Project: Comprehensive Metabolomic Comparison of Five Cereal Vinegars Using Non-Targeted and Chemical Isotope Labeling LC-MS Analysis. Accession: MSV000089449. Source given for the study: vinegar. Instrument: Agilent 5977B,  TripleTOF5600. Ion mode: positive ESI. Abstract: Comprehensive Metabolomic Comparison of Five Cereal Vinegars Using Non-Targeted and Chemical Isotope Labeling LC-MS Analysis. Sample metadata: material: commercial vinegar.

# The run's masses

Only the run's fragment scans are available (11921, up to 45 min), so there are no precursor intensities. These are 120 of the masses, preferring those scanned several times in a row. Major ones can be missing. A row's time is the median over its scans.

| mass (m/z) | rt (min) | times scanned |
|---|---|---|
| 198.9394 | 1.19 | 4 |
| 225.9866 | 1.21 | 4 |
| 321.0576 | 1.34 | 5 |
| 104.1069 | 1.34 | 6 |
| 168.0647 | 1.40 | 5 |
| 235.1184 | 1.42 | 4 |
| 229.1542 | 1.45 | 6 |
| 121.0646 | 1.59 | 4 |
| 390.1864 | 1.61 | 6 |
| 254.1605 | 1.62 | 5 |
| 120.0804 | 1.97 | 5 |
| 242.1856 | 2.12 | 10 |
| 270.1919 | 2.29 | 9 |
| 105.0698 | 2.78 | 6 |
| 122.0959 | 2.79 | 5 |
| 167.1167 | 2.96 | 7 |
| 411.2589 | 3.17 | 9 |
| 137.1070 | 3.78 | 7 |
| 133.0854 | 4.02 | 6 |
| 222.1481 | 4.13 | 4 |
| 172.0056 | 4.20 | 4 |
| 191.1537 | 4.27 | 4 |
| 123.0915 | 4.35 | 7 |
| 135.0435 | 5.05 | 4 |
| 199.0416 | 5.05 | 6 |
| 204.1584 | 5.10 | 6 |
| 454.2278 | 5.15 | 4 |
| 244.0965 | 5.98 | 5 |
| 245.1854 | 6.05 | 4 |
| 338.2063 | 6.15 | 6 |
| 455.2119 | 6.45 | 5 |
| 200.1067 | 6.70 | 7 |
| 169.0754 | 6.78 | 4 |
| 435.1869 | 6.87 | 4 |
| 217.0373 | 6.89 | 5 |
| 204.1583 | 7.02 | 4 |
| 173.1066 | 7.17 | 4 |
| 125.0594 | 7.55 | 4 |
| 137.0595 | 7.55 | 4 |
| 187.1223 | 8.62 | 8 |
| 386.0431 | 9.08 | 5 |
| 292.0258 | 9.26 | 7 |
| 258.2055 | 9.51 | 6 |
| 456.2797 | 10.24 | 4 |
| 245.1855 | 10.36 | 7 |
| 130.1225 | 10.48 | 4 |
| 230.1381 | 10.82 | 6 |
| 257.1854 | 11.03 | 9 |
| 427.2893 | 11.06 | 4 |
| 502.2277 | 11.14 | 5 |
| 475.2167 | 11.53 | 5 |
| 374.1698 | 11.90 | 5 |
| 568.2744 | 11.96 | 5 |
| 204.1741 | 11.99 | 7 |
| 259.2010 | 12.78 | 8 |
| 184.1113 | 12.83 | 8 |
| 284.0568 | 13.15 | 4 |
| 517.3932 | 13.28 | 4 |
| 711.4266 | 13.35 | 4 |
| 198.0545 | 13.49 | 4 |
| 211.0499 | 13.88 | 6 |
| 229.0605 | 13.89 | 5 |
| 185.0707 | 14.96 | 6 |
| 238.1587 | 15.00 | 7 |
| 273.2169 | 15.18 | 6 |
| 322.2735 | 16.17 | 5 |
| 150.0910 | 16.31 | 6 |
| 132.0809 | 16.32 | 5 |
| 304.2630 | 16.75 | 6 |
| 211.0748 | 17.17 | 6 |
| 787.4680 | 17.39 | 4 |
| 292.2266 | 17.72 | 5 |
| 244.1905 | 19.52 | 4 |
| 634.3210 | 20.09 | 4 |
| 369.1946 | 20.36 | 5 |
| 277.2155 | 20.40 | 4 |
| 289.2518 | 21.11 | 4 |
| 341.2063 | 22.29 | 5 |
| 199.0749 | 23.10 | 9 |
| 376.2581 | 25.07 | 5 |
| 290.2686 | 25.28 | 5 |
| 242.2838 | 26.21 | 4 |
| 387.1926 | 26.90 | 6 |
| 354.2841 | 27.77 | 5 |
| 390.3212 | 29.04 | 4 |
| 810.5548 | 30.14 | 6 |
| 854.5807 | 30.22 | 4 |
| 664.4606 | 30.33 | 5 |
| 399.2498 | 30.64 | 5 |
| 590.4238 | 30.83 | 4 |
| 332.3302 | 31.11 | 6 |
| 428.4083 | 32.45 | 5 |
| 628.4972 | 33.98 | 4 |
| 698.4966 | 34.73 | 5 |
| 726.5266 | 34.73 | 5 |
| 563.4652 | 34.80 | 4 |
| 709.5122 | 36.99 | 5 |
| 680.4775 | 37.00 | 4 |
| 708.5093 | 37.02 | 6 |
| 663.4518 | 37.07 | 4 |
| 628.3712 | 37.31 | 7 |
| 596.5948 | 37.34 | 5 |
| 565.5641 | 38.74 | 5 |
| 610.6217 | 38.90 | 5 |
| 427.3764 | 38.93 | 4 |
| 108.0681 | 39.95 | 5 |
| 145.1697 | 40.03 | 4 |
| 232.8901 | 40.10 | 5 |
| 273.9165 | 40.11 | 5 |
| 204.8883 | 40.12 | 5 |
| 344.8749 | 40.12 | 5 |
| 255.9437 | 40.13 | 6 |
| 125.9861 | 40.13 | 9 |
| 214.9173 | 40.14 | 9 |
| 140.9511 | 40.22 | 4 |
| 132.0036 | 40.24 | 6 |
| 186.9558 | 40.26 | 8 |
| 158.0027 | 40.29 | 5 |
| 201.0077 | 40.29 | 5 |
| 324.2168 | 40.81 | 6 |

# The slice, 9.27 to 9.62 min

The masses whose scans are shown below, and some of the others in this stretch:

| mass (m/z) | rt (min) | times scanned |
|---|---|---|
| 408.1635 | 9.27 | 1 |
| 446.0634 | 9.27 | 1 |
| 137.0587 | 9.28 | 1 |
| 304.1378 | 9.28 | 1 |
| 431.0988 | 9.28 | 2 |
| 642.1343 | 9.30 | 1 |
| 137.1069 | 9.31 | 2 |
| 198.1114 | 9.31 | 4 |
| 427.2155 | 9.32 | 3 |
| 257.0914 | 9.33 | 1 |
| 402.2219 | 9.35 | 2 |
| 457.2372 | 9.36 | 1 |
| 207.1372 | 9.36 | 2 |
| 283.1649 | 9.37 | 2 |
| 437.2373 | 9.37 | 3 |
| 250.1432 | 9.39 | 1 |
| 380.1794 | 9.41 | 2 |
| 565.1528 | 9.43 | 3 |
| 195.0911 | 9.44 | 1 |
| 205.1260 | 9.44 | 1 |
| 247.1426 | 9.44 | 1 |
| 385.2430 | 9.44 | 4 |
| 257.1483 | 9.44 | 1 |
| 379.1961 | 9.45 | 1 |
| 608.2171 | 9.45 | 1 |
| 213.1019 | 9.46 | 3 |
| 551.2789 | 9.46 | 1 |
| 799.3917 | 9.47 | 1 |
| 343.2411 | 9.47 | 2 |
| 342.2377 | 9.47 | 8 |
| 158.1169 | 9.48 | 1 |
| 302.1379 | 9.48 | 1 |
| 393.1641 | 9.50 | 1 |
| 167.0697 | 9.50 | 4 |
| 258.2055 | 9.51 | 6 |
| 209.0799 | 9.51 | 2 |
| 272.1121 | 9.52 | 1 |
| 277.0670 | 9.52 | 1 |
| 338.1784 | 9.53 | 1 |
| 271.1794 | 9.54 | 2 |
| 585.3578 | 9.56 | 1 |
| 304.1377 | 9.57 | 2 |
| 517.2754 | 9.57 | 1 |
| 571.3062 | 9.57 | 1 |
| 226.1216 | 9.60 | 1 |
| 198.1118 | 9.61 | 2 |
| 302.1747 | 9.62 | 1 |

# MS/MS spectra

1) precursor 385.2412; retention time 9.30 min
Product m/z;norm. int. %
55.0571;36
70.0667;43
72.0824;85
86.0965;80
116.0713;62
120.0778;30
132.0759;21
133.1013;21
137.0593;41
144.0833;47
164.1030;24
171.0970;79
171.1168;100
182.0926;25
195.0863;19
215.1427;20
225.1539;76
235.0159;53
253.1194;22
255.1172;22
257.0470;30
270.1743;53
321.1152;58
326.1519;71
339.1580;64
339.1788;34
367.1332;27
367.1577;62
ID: Tentative composition C18H33N4O5+. This scan alone may not settle the call.

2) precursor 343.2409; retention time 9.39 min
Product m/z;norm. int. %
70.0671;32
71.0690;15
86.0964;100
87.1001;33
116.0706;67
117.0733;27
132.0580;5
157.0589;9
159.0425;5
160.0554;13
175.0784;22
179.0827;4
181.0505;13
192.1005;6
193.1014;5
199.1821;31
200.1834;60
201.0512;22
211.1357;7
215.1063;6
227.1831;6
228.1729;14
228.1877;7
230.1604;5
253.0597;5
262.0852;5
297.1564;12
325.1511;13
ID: Tentative composition C17H32N3O4+. The selected precursor is its M+1 isotope peak.

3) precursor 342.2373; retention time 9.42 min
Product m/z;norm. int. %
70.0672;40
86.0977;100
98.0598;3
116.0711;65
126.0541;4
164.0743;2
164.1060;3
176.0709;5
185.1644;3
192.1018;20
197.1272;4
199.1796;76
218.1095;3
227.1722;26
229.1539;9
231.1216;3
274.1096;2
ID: Composition C17H32N3O4+; not identified further.

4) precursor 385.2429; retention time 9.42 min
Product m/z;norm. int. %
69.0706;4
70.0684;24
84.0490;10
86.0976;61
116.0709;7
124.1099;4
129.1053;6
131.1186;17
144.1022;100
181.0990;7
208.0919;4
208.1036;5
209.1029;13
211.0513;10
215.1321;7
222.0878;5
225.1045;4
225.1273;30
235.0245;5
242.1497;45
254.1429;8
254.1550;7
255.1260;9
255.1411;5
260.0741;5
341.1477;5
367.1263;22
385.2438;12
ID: Ion C18H33N4O5+, likely [M+H]+ of C18H32N4O5; structure open. Estimated probability 0.96. Likely class: Carboxylic acids and derivatives.

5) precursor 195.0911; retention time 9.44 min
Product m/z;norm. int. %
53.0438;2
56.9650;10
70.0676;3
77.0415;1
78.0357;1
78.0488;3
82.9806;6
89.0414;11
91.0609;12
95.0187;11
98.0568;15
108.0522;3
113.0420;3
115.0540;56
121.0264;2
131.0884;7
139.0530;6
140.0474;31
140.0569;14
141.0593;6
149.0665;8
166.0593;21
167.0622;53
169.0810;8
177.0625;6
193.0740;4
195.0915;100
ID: Tentative composition C13H11N2+. Much of the strong signal is not assigned to this ion.

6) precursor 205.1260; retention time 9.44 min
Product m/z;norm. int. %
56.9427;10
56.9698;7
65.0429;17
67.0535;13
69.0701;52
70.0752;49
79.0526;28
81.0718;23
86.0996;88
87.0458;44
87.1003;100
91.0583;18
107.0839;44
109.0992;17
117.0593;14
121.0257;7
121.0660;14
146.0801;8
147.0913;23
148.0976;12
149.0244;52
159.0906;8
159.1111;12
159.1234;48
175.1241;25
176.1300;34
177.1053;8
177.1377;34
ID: Tentative composition C9H18NO4+. The selected precursor is its M+1 isotope peak.

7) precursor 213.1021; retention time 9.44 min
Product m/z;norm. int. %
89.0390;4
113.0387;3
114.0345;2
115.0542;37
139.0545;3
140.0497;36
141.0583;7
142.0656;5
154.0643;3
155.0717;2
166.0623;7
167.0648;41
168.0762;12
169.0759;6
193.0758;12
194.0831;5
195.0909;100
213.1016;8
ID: Ion C13H13N2O+, likely [M+H]+ of C13H12N2O; structure open. Estimated probability 1.00. Likely class: Harmala alkaloids.
Ranked candidates for C13H12N2O [M+H]+: 0.49 Cordysinin C, CC(O)c1nccc2c1[nH]c1ccccc12 | 0.07 2-(9H-beta-Carbolin-1-yl)ethanol, OCCc1nccc2c1[nH]c1ccccc12 | 0.06 2-(1H-perimidin-2-yl)ethanol, OCCC1=Nc2cccc3cccc(c23)N1 | 0.05 1-(1H-perimidin-2-yl)ethanol, CC(O)C1=Nc2cccc3cccc(c23)N1 | 0.33 none of these

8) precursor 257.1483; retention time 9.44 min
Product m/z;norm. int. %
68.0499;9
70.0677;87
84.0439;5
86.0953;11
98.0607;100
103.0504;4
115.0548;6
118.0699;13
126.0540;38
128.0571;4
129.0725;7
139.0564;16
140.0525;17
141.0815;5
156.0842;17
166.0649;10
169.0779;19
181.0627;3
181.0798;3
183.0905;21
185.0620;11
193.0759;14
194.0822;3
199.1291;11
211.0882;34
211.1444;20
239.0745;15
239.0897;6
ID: Neutral losses: CH2O2 to 211.1444. Ion C12H21N2O4+, likely [M+H]+ of C12H20N2O4; structure open. Much of the strong signal is not assigned to this ion.

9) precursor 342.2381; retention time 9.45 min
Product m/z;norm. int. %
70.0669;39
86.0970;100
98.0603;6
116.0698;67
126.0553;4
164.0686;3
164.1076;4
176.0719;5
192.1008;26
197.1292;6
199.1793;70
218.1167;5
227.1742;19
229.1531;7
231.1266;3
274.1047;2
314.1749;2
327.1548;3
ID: Tentatively Ile-Ile-Pro, CCC(C)C(N)C(=O)NC(C(=O)N1CCCC1C(=O)O)C(C)CC or a related isomer (C17H31N3O4, [M+H]+). Estimated probability 0.52. Likely class: Carboxylic acids and derivatives.
Ranked candidates for C17H31N3O4 [M+H]+: 0.12 Ile-Ile-Pro, CCC(C)C(N)C(=O)NC(C(=O)N1CCCC1C(=O)O)C(C)CC | 0.08 Ile-Leu-Pro, CCC(C)C(N)C(=O)NC(CC(C)C)C(=O)N1CCCC1C(=O)O | 0.05 Leu-Ile-Pro, CCC(C)C(NC(=O)C(N)CC(C)C)C(=O)N1CCCC1C(=O)O | 0.05 Leu-Leu-Pro, CC(C)CC(N)C(=O)NC(CC(C)C)C(=O)N1CCCC1C(=O)O | 0.70 none of these

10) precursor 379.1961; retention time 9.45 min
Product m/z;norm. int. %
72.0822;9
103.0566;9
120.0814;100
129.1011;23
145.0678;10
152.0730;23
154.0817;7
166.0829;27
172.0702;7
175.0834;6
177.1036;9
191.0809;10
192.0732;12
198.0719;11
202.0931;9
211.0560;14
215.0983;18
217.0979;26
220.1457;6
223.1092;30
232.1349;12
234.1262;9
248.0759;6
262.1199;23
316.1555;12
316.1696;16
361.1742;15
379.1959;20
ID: Tentative composition C18H27N4O5+. Estimated probability 0.57.

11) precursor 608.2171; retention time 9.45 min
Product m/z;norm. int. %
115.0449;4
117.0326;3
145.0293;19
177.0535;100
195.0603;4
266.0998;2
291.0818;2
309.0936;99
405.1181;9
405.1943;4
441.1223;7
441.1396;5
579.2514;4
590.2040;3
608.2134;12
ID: Ion C25H38NO16+, likely [M+NH4]+ of C25H34O16; structure open. Estimated probability 0.99. Likely class: Cinnamic acids and derivatives.
Ranked candidates for C25H34O16 [M+NH4]+: 0.05 COc1cc(C=CC(=O)OCC2OC(OC3C(O)COC(OC(CO)C(O)C(O)C=O)C3O)C(O)C2O)ccc1O | 0.05 COc1cc(C=CC(=O)OCC2OC(OC3C(O)COC(OC4COC(O)C(O)C4O)C3O)C(O)C2O)ccc1O | 0.90 none of these

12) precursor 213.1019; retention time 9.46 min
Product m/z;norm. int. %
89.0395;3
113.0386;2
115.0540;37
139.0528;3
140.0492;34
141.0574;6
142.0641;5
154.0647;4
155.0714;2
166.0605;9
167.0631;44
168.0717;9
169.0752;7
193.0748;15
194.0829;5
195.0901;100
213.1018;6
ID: Ion C13H13N2O+, likely [M+H]+ of C13H12N2O; structure open.

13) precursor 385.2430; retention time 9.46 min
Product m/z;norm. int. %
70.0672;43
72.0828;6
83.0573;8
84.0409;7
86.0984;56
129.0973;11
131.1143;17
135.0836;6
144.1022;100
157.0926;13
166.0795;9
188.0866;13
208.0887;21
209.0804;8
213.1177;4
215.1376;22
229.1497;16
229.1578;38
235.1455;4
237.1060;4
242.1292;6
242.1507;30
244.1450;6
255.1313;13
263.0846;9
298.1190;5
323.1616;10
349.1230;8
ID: Ion C18H33N4O5+, likely [M+H]+ of C18H32N4O5; structure open. Estimated probability 0.78.

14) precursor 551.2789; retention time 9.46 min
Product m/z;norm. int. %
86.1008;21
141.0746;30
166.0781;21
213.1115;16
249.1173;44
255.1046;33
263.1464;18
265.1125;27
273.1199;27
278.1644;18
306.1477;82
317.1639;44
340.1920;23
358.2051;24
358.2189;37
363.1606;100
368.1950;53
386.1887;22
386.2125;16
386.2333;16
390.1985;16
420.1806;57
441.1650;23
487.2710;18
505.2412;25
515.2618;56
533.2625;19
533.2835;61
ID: Neutral losses: 2 H2O to 515.2618, C2H6O to 505.2412. Formula: undetermined. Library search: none.

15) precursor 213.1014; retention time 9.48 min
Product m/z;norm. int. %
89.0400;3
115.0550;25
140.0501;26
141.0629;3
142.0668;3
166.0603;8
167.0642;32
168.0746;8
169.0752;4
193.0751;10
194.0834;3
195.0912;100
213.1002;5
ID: Ion C13H13N2O+, likely [M+H]+ of C13H12N2O; structure open. Estimated probability 1.00. Likely class: Harmala alkaloids.
Ranked candidates for C13H12N2O [M+H]+: 0.49 Cordysinin C, CC(O)c1nccc2c1[nH]c1ccccc12 | 0.07 2-(9H-beta-Carbolin-1-yl)ethanol, OCCc1nccc2c1[nH]c1ccccc12 | 0.06 2-(1H-perimidin-2-yl)ethanol, OCCC1=Nc2cccc3cccc(c23)N1 | 0.05 1-(1H-perimidin-2-yl)ethanol, CC(O)C1=Nc2cccc3cccc(c23)N1 | 0.33 none of these

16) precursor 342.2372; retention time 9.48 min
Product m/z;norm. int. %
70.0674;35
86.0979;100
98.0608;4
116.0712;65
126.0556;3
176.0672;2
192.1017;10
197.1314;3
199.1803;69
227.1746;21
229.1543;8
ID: Composition C17H32N3O4+; not identified further. Estimated probability 1.00. Likely class: Carboxylic acids and derivatives.

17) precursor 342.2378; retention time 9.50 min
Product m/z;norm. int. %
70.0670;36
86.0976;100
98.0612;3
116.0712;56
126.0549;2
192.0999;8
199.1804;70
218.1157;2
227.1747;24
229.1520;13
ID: Tentatively Ile-Ile-Pro, CCC(C)C(N)C(=O)NC(C(=O)N1CCCC1C(=O)O)C(C)CC or a related isomer (C17H31N3O4, [M+H]+). Estimated probability 0.52. Likely class: Carboxylic acids and derivatives.
Ranked candidates for C17H31N3O4 [M+H]+: 0.13 Ile-Ile-Pro, CCC(C)C(N)C(=O)NC(C(=O)N1CCCC1C(=O)O)C(C)CC | 0.08 Ile-Leu-Pro, CCC(C)C(N)C(=O)NC(CC(C)C)C(=O)N1CCCC1C(=O)O | 0.05 Leu-Ile-Pro, CCC(C)C(NC(=O)C(N)CC(C)C)C(=O)N1CCCC1C(=O)O | 0.05 Leu-Leu-Pro, CC(C)CC(N)C(=O)NC(CC(C)C)C(=O)N1CCCC1C(=O)O | 0.69 none of these

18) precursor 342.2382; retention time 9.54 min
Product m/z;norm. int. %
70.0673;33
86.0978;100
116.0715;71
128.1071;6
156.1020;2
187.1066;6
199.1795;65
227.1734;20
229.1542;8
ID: Composition C17H32N3O4+; not identified further.

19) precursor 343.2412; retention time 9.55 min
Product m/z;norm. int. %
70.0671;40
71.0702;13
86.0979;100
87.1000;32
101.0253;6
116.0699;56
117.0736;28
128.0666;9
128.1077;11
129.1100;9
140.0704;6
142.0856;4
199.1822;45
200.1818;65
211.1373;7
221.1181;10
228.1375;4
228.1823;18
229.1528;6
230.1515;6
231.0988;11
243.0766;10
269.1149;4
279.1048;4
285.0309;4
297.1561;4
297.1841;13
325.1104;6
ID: Tentative composition C17H32N3O4+. The selected precursor is its M+1 isotope peak.

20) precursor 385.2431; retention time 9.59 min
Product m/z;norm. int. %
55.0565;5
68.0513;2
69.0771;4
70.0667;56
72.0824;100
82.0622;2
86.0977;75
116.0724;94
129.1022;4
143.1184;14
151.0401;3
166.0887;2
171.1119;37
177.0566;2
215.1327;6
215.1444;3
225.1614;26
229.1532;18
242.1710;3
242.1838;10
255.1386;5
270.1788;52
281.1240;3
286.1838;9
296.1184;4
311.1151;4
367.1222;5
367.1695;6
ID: Composition C18H33N4O5+; not identified further. This scan alone may not settle the call.

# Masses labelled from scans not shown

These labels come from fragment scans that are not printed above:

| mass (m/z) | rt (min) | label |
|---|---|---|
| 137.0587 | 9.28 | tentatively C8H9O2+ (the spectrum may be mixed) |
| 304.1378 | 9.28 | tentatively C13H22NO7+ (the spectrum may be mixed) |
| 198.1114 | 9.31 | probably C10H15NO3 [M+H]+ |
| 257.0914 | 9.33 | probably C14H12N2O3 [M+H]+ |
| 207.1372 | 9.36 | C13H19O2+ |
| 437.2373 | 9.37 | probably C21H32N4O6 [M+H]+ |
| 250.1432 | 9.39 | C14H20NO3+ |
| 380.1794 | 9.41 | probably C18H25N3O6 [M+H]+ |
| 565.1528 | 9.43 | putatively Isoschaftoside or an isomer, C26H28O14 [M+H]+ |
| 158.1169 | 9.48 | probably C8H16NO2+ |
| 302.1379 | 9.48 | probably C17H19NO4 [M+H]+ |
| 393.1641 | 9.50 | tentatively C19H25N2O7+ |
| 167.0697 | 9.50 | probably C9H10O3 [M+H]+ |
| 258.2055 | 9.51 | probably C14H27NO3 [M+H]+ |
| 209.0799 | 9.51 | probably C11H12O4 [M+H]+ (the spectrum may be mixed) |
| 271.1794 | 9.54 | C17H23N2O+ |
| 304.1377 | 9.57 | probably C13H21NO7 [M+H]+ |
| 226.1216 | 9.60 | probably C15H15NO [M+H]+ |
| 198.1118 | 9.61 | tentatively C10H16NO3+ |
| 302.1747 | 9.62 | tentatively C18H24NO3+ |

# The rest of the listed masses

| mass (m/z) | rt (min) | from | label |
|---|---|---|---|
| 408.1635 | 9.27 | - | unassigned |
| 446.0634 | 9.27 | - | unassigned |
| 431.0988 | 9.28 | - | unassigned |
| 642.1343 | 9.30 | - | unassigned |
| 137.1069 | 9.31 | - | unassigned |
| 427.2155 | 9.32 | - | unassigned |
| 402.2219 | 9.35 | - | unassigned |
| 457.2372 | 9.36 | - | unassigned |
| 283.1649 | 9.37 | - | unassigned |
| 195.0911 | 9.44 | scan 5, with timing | probably [M+H-H2O]+ of the molecule that gives 213.1019 (C13H12N2O) |
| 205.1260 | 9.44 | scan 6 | perhaps an isotope peak of C9H18NO4+ |
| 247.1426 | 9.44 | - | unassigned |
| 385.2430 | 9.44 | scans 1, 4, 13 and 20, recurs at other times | probably C18H32N4O5 [M+H]+ (perhaps background, or a peak's tail) |
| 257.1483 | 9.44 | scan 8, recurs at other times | probably C12H20N2O4 [M+H]+ (the spectrum may be mixed) (perhaps background, or a peak's tail) |
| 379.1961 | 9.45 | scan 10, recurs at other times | tentatively C18H27N4O5+ (perhaps background, or a peak's tail) |
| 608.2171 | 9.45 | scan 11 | probably C25H34O16 [M+NH4]+ |
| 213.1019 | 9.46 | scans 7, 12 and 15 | probably C13H12N2O [M+H]+ |
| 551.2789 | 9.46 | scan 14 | unassigned |
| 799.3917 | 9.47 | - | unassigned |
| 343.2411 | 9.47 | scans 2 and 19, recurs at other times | perhaps an isotope peak of C17H32N3O4+ (perhaps background, or a peak's tail) |
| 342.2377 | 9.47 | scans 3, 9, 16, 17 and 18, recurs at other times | tentatively Ile-Ile-Pro or an isomer, C17H31N3O4 [M+H]+ (perhaps background, or a peak's tail) |
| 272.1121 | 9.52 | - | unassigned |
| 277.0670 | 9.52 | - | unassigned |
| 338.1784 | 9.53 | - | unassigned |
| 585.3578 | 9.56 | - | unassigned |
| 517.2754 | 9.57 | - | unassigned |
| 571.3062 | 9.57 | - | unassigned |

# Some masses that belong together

- At 9.46 min, 2 masses probably come from one molecule, C13H12N2O: 213.1019 [M+H]+ and 195.0911 [M+H-H2O]+.